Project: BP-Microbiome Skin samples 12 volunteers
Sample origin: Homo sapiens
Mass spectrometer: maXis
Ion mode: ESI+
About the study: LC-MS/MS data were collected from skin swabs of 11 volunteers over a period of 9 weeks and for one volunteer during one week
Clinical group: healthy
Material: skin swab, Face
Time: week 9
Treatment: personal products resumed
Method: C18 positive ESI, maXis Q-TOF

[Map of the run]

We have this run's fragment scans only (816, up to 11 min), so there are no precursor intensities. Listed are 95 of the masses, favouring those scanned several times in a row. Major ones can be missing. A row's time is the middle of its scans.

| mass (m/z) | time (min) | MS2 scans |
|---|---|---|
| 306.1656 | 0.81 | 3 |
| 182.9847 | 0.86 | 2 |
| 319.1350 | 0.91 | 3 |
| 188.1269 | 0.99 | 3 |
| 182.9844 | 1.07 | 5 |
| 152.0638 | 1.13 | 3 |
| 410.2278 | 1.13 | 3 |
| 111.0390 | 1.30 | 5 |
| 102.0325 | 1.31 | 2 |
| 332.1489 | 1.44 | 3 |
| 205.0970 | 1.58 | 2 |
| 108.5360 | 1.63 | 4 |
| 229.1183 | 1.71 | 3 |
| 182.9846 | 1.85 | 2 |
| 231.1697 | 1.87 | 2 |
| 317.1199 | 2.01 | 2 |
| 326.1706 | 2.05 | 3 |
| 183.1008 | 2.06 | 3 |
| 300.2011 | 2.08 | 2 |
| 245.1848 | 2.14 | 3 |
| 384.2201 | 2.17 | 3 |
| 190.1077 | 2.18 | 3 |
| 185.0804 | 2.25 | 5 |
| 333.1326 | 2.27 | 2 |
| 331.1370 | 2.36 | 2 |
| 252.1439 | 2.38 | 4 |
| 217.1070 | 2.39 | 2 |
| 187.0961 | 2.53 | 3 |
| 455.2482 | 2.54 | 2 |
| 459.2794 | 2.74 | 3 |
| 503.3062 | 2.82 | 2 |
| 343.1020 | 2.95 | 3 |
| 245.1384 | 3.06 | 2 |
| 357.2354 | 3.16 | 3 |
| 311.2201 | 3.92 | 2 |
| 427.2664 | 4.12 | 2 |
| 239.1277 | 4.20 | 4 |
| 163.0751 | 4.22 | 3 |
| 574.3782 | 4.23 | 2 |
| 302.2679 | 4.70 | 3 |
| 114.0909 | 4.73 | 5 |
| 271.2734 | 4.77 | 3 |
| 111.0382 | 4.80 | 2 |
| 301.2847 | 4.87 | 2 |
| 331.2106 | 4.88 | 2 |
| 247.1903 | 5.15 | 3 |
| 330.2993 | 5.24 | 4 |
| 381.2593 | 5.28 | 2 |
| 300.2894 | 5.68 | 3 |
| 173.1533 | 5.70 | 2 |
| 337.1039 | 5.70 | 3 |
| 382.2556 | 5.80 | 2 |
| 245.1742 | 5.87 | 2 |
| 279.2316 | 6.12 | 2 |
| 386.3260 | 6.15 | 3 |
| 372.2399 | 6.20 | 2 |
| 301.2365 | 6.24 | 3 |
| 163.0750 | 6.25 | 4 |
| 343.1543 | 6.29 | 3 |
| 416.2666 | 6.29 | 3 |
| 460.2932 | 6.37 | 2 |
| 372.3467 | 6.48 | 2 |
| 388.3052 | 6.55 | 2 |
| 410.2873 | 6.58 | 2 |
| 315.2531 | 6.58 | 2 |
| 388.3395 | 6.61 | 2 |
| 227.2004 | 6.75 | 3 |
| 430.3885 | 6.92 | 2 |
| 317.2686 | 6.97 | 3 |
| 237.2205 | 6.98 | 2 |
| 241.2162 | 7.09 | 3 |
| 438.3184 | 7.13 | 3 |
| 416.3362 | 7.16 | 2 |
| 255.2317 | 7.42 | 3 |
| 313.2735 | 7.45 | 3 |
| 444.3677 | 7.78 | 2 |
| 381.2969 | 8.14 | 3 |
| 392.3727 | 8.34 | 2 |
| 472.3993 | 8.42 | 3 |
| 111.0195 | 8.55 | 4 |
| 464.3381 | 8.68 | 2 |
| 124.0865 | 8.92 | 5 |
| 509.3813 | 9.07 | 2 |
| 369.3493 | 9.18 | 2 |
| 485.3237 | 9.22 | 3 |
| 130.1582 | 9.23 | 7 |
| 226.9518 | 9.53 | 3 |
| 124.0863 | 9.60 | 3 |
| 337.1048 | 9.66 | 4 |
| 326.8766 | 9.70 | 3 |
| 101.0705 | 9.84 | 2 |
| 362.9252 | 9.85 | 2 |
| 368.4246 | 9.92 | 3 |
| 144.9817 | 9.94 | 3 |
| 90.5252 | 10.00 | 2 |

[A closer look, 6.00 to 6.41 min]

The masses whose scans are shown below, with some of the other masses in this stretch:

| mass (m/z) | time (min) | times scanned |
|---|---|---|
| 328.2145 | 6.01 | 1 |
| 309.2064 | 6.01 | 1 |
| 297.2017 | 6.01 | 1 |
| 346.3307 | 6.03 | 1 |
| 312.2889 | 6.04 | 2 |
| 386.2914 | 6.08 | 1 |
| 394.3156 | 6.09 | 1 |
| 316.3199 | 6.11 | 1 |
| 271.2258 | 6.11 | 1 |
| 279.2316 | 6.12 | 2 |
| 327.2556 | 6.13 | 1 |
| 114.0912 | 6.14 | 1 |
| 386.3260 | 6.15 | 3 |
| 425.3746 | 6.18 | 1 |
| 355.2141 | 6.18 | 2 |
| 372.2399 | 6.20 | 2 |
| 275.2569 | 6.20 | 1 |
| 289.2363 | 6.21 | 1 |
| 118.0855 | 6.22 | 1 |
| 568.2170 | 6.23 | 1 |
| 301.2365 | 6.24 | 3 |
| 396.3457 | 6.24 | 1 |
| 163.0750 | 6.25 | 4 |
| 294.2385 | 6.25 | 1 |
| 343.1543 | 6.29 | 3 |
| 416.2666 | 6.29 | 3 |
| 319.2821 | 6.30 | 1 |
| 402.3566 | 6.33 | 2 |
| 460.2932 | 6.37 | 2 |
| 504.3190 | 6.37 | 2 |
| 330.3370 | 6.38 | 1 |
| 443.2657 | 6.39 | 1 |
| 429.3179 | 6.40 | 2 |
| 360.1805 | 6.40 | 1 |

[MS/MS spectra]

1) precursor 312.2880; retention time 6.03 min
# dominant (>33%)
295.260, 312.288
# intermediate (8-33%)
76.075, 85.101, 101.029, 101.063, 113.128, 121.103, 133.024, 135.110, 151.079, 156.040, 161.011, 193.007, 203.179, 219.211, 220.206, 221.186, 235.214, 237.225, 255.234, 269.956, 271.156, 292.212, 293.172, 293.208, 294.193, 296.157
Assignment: Ion formula probably C19H38NO2+. Some main peaks are unassigned, so the spectrum may be mixed.

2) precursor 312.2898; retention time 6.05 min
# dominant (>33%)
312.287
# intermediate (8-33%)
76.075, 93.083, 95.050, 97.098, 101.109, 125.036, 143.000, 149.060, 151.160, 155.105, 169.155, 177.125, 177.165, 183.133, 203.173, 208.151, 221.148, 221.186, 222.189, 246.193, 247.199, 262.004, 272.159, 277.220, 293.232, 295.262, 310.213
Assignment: Ion formula probably C19H38NO2+. Some main peaks are unassigned, so the spectrum may be mixed.

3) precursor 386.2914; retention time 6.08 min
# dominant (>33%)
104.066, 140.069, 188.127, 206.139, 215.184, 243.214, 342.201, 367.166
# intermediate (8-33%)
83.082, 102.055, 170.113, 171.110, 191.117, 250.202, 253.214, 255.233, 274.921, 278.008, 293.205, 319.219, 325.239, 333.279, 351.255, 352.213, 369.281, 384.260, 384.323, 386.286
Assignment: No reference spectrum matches. No confident formula. Mass differences fit H2O + NH3 to 351.255. Fragments with one fitting formula: 102.055 C4H8NO2+.

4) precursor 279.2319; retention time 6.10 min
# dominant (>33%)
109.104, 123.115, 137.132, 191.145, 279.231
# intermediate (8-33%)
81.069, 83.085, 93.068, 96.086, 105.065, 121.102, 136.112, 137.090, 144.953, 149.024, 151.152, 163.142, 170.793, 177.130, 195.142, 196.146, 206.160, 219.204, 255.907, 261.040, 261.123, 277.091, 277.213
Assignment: Ion formula probably C18H31O2+. Some main peaks are unassigned, so the spectrum may be mixed.

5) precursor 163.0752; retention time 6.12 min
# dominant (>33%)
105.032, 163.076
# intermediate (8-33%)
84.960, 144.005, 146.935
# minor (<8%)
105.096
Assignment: Likely formula C10H10O2 ([M+H]+, ion C10H11O2+). (p = 0.87).
Chance of each structure for C10H10O2 [M+H]+: 1-(7-methoxycyclohepta-1,3,4,6-tetraen-1-yl)ethanone, COC1=CC=C=CC=C1C(C)=O, p=0.28; Benzoylacetone, CC(=O)CC(=O)c1ccccc1, p=0.11; Allyl benzoate, C=CCOC(=O)c1ccccc1, p=0.08; not listed, p=0.53
Peak formulas, by exact mass: 163.076 = precursor; 105.032 = C7H5O+

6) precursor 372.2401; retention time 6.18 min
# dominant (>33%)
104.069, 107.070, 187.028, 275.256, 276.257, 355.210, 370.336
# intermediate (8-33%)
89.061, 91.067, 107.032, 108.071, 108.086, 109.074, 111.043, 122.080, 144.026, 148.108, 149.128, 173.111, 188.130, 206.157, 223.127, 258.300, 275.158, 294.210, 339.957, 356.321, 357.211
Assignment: Composition C16H38NO6S+; not identified further. This scan alone may not settle the call.

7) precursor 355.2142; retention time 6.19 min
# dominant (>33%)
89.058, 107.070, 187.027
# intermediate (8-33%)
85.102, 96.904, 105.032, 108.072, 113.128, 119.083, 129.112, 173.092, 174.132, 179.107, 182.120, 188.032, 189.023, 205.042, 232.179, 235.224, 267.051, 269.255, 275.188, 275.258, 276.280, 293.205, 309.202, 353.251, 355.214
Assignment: Likely 2-(2-dodecoxyethoxy)ethyl hydrogen sulfate, CCCCCCCCCCCCOCCOCCOS(=O)(=O)O or a close isomer (C16H34O6S, [M+H]+). (p = 0.71). Class: Organic sulfuric acids and derivatives. This scan alone may not settle the call.
Peak formulas, by exact mass: 355.214 = precursor; 275.258 = C16H35O3+; 187.027 = C4H11O6S+; 179.107 = C11H15O2+; 107.070 = C4H11O3+; 105.032 = C7H5O+; 89.058 = C4H9O2+; 85.102 = C6H13+

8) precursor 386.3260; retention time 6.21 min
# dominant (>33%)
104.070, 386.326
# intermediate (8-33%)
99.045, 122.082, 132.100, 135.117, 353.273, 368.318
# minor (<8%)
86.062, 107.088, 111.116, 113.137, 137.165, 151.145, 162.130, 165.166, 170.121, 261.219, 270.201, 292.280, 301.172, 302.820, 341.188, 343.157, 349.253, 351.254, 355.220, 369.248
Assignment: Composition C22H44NO4+; not identified further.

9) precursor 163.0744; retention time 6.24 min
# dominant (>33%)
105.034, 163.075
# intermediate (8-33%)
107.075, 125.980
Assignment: Ion formula probably C10H11O2+. Possibly formed in the source. (p = 0.64).
Peak formulas, by exact mass: 163.075 = precursor; 105.034 = C7H5O+

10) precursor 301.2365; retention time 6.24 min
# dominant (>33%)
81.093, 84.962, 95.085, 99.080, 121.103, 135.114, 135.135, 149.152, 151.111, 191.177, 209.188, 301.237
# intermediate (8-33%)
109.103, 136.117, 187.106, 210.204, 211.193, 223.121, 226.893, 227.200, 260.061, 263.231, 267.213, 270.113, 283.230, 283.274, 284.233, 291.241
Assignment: Composition C17H33O4+; not identified further. This scan alone may not settle the call. Some main peaks are unassigned, so the spectrum may be mixed.

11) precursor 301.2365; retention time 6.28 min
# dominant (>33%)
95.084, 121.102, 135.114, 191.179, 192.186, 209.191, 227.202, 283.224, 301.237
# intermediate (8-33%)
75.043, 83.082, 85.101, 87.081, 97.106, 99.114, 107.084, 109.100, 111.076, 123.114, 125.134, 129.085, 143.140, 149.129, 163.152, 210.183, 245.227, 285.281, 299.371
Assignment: Likely the lipid MG 14:1 (C17H32O4, [M+H]+).

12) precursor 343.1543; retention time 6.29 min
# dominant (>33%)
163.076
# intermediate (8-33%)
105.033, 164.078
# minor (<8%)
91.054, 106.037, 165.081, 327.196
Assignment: Tentatively Di(propylene glycol) dibenzoate, CC(COCC(C)OC(=O)c1ccccc1)OC(=O)c1ccccc1 (C20H22O5, [M+H]+). (p = 0.61). Class: Benzene and substituted derivatives.
Chance of each structure for C20H22O5 [M+H]+: Di(propylene glycol) dibenzoate, CC(COCC(C)OC(=O)c1ccccc1)OC(=O)c1ccccc1, p=0.61; 2-(2-benzoyloxypropoxy)propyl benzoate, CC(COC(=O)c1ccccc1)OCC(C)OC(=O)c1ccccc1, p=0.11; 3-(3-benzoyloxypropoxy)propyl benzoate, O=C(OCCCOCCCOC(=O)c1ccccc1)c1ccccc1, p=0.10; 2-(1-benzoyloxypropan-2-yloxy)propyl benzoate, CC(COC(=O)c1ccccc1)OC(C)COC(=O)c1ccccc1, p=0.09; not listed, p=0.09
Peak formulas, by exact mass: 163.076 = C10H11O2+; 105.033 = C7H5O+

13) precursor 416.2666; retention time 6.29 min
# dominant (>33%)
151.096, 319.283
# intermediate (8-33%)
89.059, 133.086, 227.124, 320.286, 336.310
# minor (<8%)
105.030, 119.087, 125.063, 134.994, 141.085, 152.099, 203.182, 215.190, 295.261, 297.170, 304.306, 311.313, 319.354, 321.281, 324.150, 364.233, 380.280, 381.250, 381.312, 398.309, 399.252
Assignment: [M+NH4]+ of C18H38O7S; a weak lead is 2-[2-(2-dodecoxyethoxy)ethoxy]ethyl hydrogen sulfate, CCCCCCCCCCCCOCCOCCOCCOS(=O)(=O)O or something close to it. (p = 0.57).
Peak formulas, by exact mass: 319.283 = C18H39O4+; 297.170 = C13H29O5S+; 151.096 = C6H15O4+; 133.086 = C6H13O3+; 89.059 = C4H9O2+

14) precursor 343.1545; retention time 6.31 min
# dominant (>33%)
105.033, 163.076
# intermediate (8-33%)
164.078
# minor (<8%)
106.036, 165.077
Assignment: Tentatively Di(propylene glycol) dibenzoate, CC(COCC(C)OC(=O)c1ccccc1)OC(=O)c1ccccc1 (C20H22O5, [M+H]+). (p = 0.61). Class: Benzene and substituted derivatives.
Chance of each structure for C20H22O5 [M+H]+: Di(propylene glycol) dibenzoate, CC(COCC(C)OC(=O)c1ccccc1)OC(=O)c1ccccc1, p=0.61; 2-(2-benzoyloxypropoxy)propyl benzoate, CC(COC(=O)c1ccccc1)OCC(C)OC(=O)c1ccccc1, p=0.11; 3-(3-benzoyloxypropoxy)propyl benzoate, O=C(OCCCOCCCOC(=O)c1ccccc1)c1ccccc1, p=0.10; 2-(1-benzoyloxypropan-2-yloxy)propyl benzoate, CC(COC(=O)c1ccccc1)OC(C)COC(=O)c1ccccc1, p=0.09; not listed, p=0.09
Peak formulas, by exact mass: 163.076 = C10H11O2+; 105.033 = C7H5O+

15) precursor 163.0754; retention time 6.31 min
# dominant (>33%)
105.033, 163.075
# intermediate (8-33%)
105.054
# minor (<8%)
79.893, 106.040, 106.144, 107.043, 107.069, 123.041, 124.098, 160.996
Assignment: Composition C10H11O2+; not identified further. This scan alone may not settle the call. (p = 0.98).
Chance of each structure for C10H10O2 [M+H]+: Benzoylacetone, CC(=O)CC(=O)c1ccccc1, p=0.37; Allyl benzoate, C=CCOC(=O)c1ccccc1, p=0.16; not listed, p=0.47
Peak formulas, by exact mass: 163.075 = precursor; 105.033 = C7H5O+

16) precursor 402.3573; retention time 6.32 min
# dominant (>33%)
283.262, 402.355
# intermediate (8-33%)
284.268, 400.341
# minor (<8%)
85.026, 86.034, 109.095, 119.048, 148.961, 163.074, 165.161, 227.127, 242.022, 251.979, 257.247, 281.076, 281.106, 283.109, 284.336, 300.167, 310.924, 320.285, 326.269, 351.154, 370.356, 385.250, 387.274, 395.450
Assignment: Ion formula probably C23H48NO4+. (p = 0.58).
Peak formulas, by exact mass: 402.355 = precursor; 283.262 = C18H35O2+; 257.247 = C16H33O2+; 119.048 = C8H7O+

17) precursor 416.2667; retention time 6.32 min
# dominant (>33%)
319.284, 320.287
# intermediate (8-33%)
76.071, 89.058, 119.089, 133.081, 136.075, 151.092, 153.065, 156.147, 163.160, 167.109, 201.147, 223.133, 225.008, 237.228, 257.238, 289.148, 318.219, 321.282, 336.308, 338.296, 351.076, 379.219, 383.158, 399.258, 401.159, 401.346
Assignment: Composition C18H42NO7S+; not identified further. This scan alone may not settle the call. Some main peaks are unassigned, so the spectrum may be mixed.

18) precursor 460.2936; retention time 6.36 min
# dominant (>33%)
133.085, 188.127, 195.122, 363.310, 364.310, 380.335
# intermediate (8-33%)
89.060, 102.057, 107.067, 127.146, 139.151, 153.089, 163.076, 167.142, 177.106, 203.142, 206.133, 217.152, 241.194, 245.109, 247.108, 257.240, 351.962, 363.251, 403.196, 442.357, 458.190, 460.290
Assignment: Composition C20H46NO8S+; not identified further. (p = 0.95). Class: Organic sulfuric acids and derivatives. This scan alone may not settle the call.
Peak formulas, by exact mass: 460.290 = precursor; 363.310 = C20H43O5+; 241.194 = C18H25+; 203.142 = C14H19O+; 195.122 = C8H19O5+; 188.127 = C9H18NO3+; 167.142 = C11H19O+; 163.076 = C10H11O2+; 133.085 = C6H13O3+; 89.060 = C4H9O2+

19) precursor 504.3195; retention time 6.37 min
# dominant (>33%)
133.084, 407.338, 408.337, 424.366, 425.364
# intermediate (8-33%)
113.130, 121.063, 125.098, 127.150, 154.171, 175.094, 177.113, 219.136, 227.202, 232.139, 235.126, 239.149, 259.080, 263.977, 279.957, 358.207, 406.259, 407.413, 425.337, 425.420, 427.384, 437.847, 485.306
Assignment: Ion formula probably C22H50NO9S+. This scan alone may not settle the call.

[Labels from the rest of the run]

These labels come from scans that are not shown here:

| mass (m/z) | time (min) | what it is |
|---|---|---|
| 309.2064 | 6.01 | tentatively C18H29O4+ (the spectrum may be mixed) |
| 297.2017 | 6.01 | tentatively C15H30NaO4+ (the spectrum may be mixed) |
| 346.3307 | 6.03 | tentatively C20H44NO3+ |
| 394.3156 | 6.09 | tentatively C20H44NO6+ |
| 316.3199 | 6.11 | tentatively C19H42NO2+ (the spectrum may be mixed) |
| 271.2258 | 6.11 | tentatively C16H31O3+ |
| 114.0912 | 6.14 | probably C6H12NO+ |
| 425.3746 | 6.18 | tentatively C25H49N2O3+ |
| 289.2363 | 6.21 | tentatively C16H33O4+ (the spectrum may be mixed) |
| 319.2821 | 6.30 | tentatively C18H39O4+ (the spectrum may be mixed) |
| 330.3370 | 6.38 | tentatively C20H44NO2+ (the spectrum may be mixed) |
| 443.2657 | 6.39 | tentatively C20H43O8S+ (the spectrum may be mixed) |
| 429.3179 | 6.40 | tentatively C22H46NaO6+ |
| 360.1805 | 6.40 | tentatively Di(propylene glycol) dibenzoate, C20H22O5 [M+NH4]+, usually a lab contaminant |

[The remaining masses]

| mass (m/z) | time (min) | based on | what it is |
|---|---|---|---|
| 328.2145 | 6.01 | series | probably a PEG-type polymer or detergent, in a series with steps of C2H4O |
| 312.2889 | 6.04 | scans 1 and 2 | tentatively C19H38NO2+ (the spectrum may be mixed) |
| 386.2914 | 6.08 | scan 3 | unassigned |
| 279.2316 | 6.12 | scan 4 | tentatively C18H31O2+ (the spectrum may be mixed) |
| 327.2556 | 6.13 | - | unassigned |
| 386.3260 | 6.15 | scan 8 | probably C22H44NO4+ |
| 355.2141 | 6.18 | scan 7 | likely 2-(2-dodecoxyethoxy)ethyl hydrogen sulfate or an isomer, C16H34O6S [M+H]+, usually a lab contaminant |
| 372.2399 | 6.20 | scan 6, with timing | probably [M+NH4]+ of the molecule that gives 355.2141 (likely 2-(2-dodecoxyethoxy)ethyl hydrogen sulfate or an isomer), usually a lab contaminant |
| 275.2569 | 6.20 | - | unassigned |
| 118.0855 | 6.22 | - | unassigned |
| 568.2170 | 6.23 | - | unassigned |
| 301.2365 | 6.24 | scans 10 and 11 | likely MG 14:1, C17H32O4 [M+H]+ |
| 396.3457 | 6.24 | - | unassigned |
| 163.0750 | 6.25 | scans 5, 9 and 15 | probably C10H10O2 [M+H]+ |
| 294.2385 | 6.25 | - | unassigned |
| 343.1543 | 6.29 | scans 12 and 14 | tentatively Di(propylene glycol) dibenzoate, C20H22O5 [M+H]+, usually a lab contaminant |
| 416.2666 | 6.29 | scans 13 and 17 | tentatively 2-[2-(2-dodecoxyethoxy)ethoxy]ethyl hydrogen sulfate or an isomer, C18H38O7S [M+NH4]+, usually a lab contaminant |
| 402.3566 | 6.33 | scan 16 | tentatively C23H48NO4+ |
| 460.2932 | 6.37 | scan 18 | probably C20H46NO8S+, in a PEG-type series, so probably a contaminant |
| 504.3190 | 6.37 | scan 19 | tentatively C22H50NO9S+, in a PEG-type series, so probably a contaminant |

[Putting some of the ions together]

- At 6.18 min, 2 masses probably come from one molecule, likely 2-(2-dodecoxyethoxy)ethyl hydrogen sulfate or an isomer (C16H34O6S), usually a lab contaminant: 355.2141 [M+H]+ and 372.2399 [M+NH4]+.